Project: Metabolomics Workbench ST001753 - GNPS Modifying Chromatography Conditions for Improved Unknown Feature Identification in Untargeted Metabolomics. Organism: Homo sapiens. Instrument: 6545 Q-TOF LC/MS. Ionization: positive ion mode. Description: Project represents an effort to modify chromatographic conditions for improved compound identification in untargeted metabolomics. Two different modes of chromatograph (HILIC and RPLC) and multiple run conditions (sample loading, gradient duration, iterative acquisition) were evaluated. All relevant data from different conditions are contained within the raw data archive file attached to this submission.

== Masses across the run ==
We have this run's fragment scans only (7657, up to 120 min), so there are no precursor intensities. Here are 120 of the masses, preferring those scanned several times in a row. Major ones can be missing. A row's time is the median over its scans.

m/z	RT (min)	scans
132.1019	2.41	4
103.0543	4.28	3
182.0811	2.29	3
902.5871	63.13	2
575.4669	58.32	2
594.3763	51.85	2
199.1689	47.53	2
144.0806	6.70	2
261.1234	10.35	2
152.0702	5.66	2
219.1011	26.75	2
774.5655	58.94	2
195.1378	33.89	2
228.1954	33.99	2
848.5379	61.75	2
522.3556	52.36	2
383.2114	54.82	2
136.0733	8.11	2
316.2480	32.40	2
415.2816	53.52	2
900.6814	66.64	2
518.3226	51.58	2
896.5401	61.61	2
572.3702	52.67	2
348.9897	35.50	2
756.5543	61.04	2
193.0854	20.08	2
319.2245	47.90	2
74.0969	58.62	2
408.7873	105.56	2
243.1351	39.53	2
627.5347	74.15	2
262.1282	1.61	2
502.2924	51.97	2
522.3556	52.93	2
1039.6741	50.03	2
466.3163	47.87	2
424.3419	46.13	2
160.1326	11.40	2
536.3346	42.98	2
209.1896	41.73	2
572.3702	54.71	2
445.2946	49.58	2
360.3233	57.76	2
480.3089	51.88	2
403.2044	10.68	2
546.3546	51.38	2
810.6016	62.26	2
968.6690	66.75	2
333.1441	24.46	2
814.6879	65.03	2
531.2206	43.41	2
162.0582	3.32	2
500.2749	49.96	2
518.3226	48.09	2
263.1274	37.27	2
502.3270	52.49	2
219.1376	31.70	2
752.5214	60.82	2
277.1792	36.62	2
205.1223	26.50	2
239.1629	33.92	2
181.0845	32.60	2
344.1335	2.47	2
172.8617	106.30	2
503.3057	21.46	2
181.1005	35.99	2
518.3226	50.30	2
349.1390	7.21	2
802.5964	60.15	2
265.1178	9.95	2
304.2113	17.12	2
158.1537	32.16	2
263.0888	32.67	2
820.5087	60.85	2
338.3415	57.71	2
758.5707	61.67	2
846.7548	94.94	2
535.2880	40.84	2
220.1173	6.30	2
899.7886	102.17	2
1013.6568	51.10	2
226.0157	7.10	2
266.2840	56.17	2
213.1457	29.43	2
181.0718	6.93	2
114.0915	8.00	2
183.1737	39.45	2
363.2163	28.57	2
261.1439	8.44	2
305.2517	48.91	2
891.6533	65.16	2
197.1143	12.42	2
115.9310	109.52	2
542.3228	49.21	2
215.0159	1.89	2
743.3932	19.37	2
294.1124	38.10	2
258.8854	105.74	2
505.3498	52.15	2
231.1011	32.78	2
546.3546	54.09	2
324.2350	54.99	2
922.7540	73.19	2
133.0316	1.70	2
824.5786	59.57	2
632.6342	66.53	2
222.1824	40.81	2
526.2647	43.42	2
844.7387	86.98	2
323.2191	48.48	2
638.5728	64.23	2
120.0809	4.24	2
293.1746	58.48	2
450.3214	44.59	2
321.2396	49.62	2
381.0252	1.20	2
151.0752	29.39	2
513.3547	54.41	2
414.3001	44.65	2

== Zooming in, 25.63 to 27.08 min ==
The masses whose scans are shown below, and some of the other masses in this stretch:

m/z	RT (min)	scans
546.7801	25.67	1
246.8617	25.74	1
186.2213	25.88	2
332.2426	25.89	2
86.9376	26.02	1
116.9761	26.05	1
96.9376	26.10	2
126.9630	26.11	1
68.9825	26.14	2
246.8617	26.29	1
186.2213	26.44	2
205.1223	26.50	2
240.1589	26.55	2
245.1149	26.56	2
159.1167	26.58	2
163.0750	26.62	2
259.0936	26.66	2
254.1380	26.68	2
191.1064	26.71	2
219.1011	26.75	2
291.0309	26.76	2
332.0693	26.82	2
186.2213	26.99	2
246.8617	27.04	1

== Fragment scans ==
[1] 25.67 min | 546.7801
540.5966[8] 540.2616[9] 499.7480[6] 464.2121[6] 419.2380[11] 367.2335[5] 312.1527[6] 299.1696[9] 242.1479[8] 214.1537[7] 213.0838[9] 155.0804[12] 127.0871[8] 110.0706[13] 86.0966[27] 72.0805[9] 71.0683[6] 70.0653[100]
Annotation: By mass alone: 127.0871 C6H11N2O+, 110.0706 C5H8N3+, 86.0966 C5H12N+, 72.0805 C4H10N+, 70.0653 C4H8N+. Commonly read as 86.0966 (leucine or isoleucine immonium), 70.0653 (proline immonium), though other structures fit.

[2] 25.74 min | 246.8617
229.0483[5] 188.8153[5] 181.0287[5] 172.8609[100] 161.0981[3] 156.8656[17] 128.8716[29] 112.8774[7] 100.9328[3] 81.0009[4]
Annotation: Reads as inorganic or metal-containing ion.

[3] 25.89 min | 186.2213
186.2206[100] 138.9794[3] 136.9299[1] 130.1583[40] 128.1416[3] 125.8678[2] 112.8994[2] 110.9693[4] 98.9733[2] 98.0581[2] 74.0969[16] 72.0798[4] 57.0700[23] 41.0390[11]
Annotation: Ion formula C12H28N+; adduct and structure open.
Peak assignments: 41.0390: C3H5+; 57.0700: C4H9+ (C8H19N lost); 72.0798: C4H10N+ (C8H18 lost); 74.0969: C4H12N+ (C8H16 lost); 130.1583: C8H20N+ (C4H8 lost); 186.2206: C12H28N+ (precursor)

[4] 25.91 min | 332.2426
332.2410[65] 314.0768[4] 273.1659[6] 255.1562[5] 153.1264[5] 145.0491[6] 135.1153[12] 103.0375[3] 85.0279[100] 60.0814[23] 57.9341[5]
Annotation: acylcarnitine; CAR 10:0;O; C17H33NO5; [M+H]+. The places of the oxygens and of any double bond are not determined.
Peak assignments: 60.0814: C3H10N+; 85.0279: C4H5O2+; 145.0491: C6H9O4+ (C11H25NO lost); 153.1264: C10H17O+ (C7H17NO4 lost); 332.2410: C17H34NO5+ (precursor)

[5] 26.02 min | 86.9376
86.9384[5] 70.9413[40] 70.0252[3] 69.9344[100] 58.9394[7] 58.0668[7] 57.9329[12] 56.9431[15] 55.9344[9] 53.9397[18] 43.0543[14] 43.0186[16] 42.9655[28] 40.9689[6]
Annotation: No annotation.

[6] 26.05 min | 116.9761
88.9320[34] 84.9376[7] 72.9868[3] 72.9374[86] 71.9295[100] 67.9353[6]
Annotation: Reads as inorganic or metal-containing ion.

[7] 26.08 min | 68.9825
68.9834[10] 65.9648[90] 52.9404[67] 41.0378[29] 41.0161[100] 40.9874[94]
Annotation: Reads as inorganic or metal-containing ion.

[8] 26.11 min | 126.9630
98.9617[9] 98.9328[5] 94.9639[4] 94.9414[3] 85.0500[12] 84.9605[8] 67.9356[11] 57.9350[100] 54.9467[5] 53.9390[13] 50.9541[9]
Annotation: Reads as inorganic or metal-containing ion.

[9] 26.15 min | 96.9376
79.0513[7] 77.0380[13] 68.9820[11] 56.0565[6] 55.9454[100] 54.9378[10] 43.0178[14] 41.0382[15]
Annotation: Reads as inorganic or metal-containing ion.

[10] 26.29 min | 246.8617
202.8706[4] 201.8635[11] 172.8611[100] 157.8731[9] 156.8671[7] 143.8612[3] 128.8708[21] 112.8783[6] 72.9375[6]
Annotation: Reads as inorganic or metal-containing ion.

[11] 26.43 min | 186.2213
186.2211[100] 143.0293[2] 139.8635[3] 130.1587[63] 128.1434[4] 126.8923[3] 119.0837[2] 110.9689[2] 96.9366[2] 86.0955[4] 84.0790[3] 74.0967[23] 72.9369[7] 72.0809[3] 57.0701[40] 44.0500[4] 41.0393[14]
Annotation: Ion formula C12H28N+; adduct and structure open. Likely class: Organonitrogen compounds.
Peak assignments: 41.0393: C3H5+; 44.0500: C2H6N+ (C10H22 lost); 57.0701: C4H9+ (C8H19N lost); 74.0967: C4H12N+ (C8H16 lost); 86.0955: C5H12N+ (C7H16 lost); 128.1434: C8H18N+ (C4H10 lost); 130.1587: C8H20N+ (C4H8 lost); 186.2211: C12H28N+ (precursor)

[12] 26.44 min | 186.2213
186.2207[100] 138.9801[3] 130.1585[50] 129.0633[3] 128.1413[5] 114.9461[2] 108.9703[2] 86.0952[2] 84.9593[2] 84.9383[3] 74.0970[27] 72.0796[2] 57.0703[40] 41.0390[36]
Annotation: Ion formula C12H28N+; adduct and structure open. Likely class: Organonitrogen compounds.
Peak assignments: 41.0390: C3H5+; 57.0703: C4H9+ (C8H19N lost); 74.0970: C4H12N+ (C8H16 lost); 130.1585: C8H20N+ (C4H8 lost); 186.2207: C12H28N+ (precursor)

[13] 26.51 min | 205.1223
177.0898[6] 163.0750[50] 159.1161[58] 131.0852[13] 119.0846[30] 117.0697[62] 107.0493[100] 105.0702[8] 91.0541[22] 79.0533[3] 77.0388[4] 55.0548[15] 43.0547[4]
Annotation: Ion formula C13H17O2+; adduct and structure open. Likely class: Phenylpropanoic acids.
Peak assignments: 43.0547: C3H7+ (C10H10O2 lost); 55.0548: C4H7+ (C9H10O2 lost); 91.0541: C7H7+ (C6H10O2 lost); 105.0702: C8H9+ (C5H8O2 lost); 107.0493: C7H7O+ (C6H10O lost); 117.0697: C9H9+ (C4H8O2 lost); 119.0846: C9H11+ (C4H6O2 lost); 131.0852: C10H11+ (C3H6O2 lost); 159.1161: C12H15+ (CH2O2 lost); 163.0750: C10H11O2+ (C3H6 lost); 177.0898: C11H13O2+ (C2H4 lost)

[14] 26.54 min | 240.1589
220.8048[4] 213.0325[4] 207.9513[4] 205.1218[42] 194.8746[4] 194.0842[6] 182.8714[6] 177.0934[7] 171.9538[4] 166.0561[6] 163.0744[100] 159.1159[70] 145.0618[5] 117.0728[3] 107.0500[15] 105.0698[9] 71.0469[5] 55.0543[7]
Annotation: Tentative composition C13H22NO3+. This spectrum alone may not be enough to confirm it.
Peak assignments: 55.0543: C4H7+ (C9H15NO3 lost); 105.0698: C8H9+ (C5H13NO3 lost); 159.1159: C12H15+; 163.0744: C10H11O2+; 205.1218: C13H17O2+ (H2O + NH3 lost)
Chance of each structure for C13H18O3 [M+NH4]+: 2-Hydroxyibuprofen, CC(C(=O)O)c1ccc(CC(C)(C)O)cc1, p=35%; other, p=65%

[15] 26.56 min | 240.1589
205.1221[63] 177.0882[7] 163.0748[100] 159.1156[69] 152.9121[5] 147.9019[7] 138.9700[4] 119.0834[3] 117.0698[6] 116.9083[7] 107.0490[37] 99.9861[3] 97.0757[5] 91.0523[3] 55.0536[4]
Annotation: [M+NH4]+ of C13H18O3. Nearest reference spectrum 2-Hydroxyibuprofen, CC(C(=O)O)c1ccc(CC(C)(C)O)cc1; the fit is partial, so an isomer is as likely.
Peak assignments: 107.0490: C7H7O+ (C6H15NO2 lost); 117.0698: C9H9+; 159.1156: C12H15+; 163.0748: C10H11O2+; 205.1221: C13H17O2+ (H2O + NH3 lost)

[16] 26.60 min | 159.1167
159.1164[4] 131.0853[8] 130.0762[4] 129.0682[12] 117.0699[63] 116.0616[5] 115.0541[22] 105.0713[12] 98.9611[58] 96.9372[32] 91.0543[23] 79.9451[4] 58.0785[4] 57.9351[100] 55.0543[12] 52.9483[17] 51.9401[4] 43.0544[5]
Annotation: Tentative composition C12H15+. May be an in-source fragment. Some main peaks are unassigned, so the spectrum may be mixed.

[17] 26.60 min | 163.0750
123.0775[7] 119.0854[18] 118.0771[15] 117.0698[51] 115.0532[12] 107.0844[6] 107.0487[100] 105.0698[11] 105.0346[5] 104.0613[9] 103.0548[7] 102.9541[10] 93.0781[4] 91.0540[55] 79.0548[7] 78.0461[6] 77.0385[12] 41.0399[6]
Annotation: Ion formula C10H11O2+; adduct and structure open.
Peak assignments: 77.0385: C6H5+ (C4H6O2 lost); 79.0548: C6H7+ (C4H4O2 lost); 91.0540: C7H7+ (C3H4O2 lost); 103.0548: C8H7+ (C2H4O2 lost); 105.0698: C8H9+ (C2H2O2 lost); 107.0487: C7H7O+ (C3H4O lost); 107.0844: C8H11+ (C2O2 lost); 115.0532: C9H7+ (CH4O2 lost); 117.0698: C9H9+ (CH2O2 lost); 118.0771: C9H10+•; 119.0854: C9H11+ (CO2 lost)

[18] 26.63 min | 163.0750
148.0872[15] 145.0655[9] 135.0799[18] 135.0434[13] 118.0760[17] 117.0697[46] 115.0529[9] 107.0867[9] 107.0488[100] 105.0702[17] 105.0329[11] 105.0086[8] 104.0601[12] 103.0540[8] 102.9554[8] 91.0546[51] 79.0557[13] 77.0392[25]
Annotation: Ion formula C10H11O2+; adduct and structure open.
Peak assignments: 77.0392: C6H5+ (C4H6O2 lost); 91.0546: C7H7+ (C3H4O2 lost); 103.0540: C8H7+ (C2H4O2 lost); 105.0329: C7H5O+ (C3H6O lost); 105.0702: C8H9+ (C2H2O2 lost); 107.0488: C7H7O+ (C3H4O lost); 117.0697: C9H9+ (CH2O2 lost); 135.0434: C8H7O2+ (C2H4 lost); 135.0799: C9H11O+ (CO lost); 145.0655: C10H9O+ (H2O lost)

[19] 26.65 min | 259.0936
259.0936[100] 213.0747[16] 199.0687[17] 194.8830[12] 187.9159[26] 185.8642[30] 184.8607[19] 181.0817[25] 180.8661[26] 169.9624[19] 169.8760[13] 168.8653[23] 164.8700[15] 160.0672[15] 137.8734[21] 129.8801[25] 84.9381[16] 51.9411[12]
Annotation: Ion formula C13H16NaO4+; adduct and structure open. This ion alone may not settle the call. Some main peaks are unassigned, so the spectrum may be mixed.

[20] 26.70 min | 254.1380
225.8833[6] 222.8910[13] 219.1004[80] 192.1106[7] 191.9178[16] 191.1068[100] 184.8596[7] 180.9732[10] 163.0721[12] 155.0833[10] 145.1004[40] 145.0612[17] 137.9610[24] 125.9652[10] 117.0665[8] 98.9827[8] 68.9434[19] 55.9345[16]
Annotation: Tentative composition C13H20NO4+.
Peak assignments: 145.1004: C11H13+ (C2H7NO4 lost); 191.1068: C12H15O2+ (CH5NO2 lost); 219.1004: C13H15O3+ (H2O + NH3 lost)

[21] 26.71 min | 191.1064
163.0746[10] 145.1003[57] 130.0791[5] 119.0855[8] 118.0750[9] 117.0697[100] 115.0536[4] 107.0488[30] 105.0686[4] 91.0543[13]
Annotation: Ion formula C12H15O2+; adduct and structure open. May be an in-source fragment.
Peak assignments: 91.0543: C7H7+ (C5H8O2 lost); 107.0488: C7H7O+ (C5H8O lost); 115.0536: C9H7+ (C3H8O2 lost); 117.0697: C9H9+ (C3H6O2 lost); 119.0855: C9H11+ (C3H4O2 lost); 145.1003: C11H13+ (CH2O2 lost); 163.0746: C10H11O2+ (C2H4 lost)

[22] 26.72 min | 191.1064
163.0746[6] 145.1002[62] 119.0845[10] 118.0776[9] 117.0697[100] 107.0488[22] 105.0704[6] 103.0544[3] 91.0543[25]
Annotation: Ion formula C12H15O2+; adduct and structure open. May be an in-source fragment.
Peak assignments: 91.0543: C7H7+ (C5H8O2 lost); 105.0704: C8H9+ (C4H6O2 lost); 107.0488: C7H7O+ (C5H8O lost); 117.0697: C9H9+ (C3H6O2 lost); 119.0845: C9H11+ (C3H4O2 lost); 145.1002: C11H13+ (CH2O2 lost); 163.0746: C10H11O2+ (C2H4 lost)

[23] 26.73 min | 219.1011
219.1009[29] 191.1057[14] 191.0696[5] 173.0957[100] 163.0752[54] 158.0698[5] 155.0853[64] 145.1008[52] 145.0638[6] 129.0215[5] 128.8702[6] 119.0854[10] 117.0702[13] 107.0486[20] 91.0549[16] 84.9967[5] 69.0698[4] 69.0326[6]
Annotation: Ion formula C13H15O3+; adduct and structure open. Likely class: Phenylpropanoic acids.
Peak assignments: 69.0326: C4H5O+ (C9H10O2 lost); 69.0698: C5H9+ (C8H6O3 lost); 91.0549: C7H7+ (C6H8O3 lost); 107.0486: C7H7O+ (C6H8O2 lost); 117.0702: C9H9+ (C4H6O3 lost); 119.0854: C9H11+ (C4H4O3 lost); 145.0638: C10H9O+ (C3H6O2 lost); 145.1008: C11H13+ (C2H2O3 lost); 155.0853: C12H11+ (CH2O2 + H2O lost); 163.0752: C10H11O2+ (C3H4O lost); 173.0957: C12H13O+ (CH2O2 lost); 191.0696: C11H11O3+ (C2H4 lost); 191.1057: C12H15O2+ (CO lost); 219.1009: C13H15O3+ (precursor)

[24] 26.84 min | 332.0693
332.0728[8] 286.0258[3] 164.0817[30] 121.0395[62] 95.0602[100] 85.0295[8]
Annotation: Level 2: Piroxicam | C15H13N3O4S | [M+H]+ | CN1C(C(O)=Nc2ccccn2)=C(O)c2ccccc2S1(=O)=O The isomer COC(=O)Nc1nc2ccc(S(=O)(=O)c3ccccc3)cc2[nH]1 fits about as well.
Peak assignments: 95.0602: C5H7N2+; 121.0395: C6H5N2O+; 164.0817: C8H10N3O+ (C7H4O3S lost); 332.0728: C15H14N3O4S+ (precursor)

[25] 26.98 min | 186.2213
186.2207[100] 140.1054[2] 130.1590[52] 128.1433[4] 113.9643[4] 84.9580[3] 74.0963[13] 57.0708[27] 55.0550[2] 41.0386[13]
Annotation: Ion formula C12H28N+; adduct and structure open. Likely class: Organonitrogen compounds.
Peak assignments: 41.0386: C3H5+; 55.0550: C4H7+; 74.0963: C4H12N+ (C8H16 lost); 128.1433: C8H18N+ (C4H10 lost); 130.1590: C8H20N+ (C4H8 lost); 186.2207: C12H28N+ (precursor)

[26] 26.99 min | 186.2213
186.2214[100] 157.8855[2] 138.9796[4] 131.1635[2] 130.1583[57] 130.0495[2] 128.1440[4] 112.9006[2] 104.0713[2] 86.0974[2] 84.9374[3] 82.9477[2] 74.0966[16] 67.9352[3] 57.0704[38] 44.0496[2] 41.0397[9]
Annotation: Tentative composition C12H28N+. This spectrum alone may not be enough to confirm it.
Peak assignments: 44.0496: C2H6N+ (C10H22 lost); 57.0704: C4H9+ (C8H19N lost); 74.0966: C4H12N+ (C8H16 lost); 128.1440: C8H18N+ (C4H10 lost); 130.1583: C8H20N+ (C4H8 lost); 186.2214: C12H28N+ (precursor)

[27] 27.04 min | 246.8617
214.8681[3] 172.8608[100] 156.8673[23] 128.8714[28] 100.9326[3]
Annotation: Reads as inorganic or metal-containing ion.

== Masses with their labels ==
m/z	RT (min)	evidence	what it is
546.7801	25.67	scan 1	no label
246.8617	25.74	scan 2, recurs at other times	probably an inorganic or metal-containing ion (perhaps background, or a peak's tail)
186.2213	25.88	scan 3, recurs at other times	C12H28N+ (perhaps background, or a peak's tail)
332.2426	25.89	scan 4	CAR 10:0;O, C17H33NO5 [M+H]+
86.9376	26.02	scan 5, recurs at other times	no label (perhaps background, or a peak's tail)
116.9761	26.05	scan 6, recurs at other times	probably an inorganic or metal-containing ion (perhaps background, or a peak's tail)
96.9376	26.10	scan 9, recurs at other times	probably an inorganic or metal-containing ion (perhaps background, or a peak's tail)
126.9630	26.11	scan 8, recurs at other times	probably an inorganic or metal-containing ion (perhaps background, or a peak's tail)
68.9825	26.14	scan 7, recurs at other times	probably an inorganic or metal-containing ion (perhaps background, or a peak's tail)
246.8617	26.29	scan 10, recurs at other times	probably an inorganic or metal-containing ion (perhaps background, or a peak's tail)
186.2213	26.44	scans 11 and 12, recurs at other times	C12H28N+ (perhaps background, or a peak's tail)
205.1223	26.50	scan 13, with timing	probably [M+H-H2O]+ of the molecule that gives 240.1589 (tentatively 2-Hydroxyibuprofen or an isomer)
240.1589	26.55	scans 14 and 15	tentatively 2-Hydroxyibuprofen or an isomer, C13H18O3 [M+NH4]+
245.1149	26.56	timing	probably [M+Na]+ of the molecule that gives 240.1589 (tentatively 2-Hydroxyibuprofen or an isomer)
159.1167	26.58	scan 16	tentatively C12H15+ (the spectrum may be mixed)
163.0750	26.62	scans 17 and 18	C10H11O2+
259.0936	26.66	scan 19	probably C13H16NaO4+ (the spectrum may be mixed)
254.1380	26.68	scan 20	tentatively C13H20NO4+
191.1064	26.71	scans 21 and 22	C12H15O2+
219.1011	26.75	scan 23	C13H15O3+
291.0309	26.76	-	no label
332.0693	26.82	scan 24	putatively Piroxicam or an isomer, C15H13N3O4S [M+H]+
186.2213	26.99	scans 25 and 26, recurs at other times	C12H28N+ (perhaps background, or a peak's tail)
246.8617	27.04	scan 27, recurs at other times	probably an inorganic or metal-containing ion (perhaps background, or a peak's tail)

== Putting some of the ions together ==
- At 26.55 min, 3 masses probably come from one molecule, tentatively 2-Hydroxyibuprofen or an isomer (C13H18O3): 240.1589 [M+NH4]+, 245.1149 [M+Na]+ and 205.1223 [M+H-H2O]+.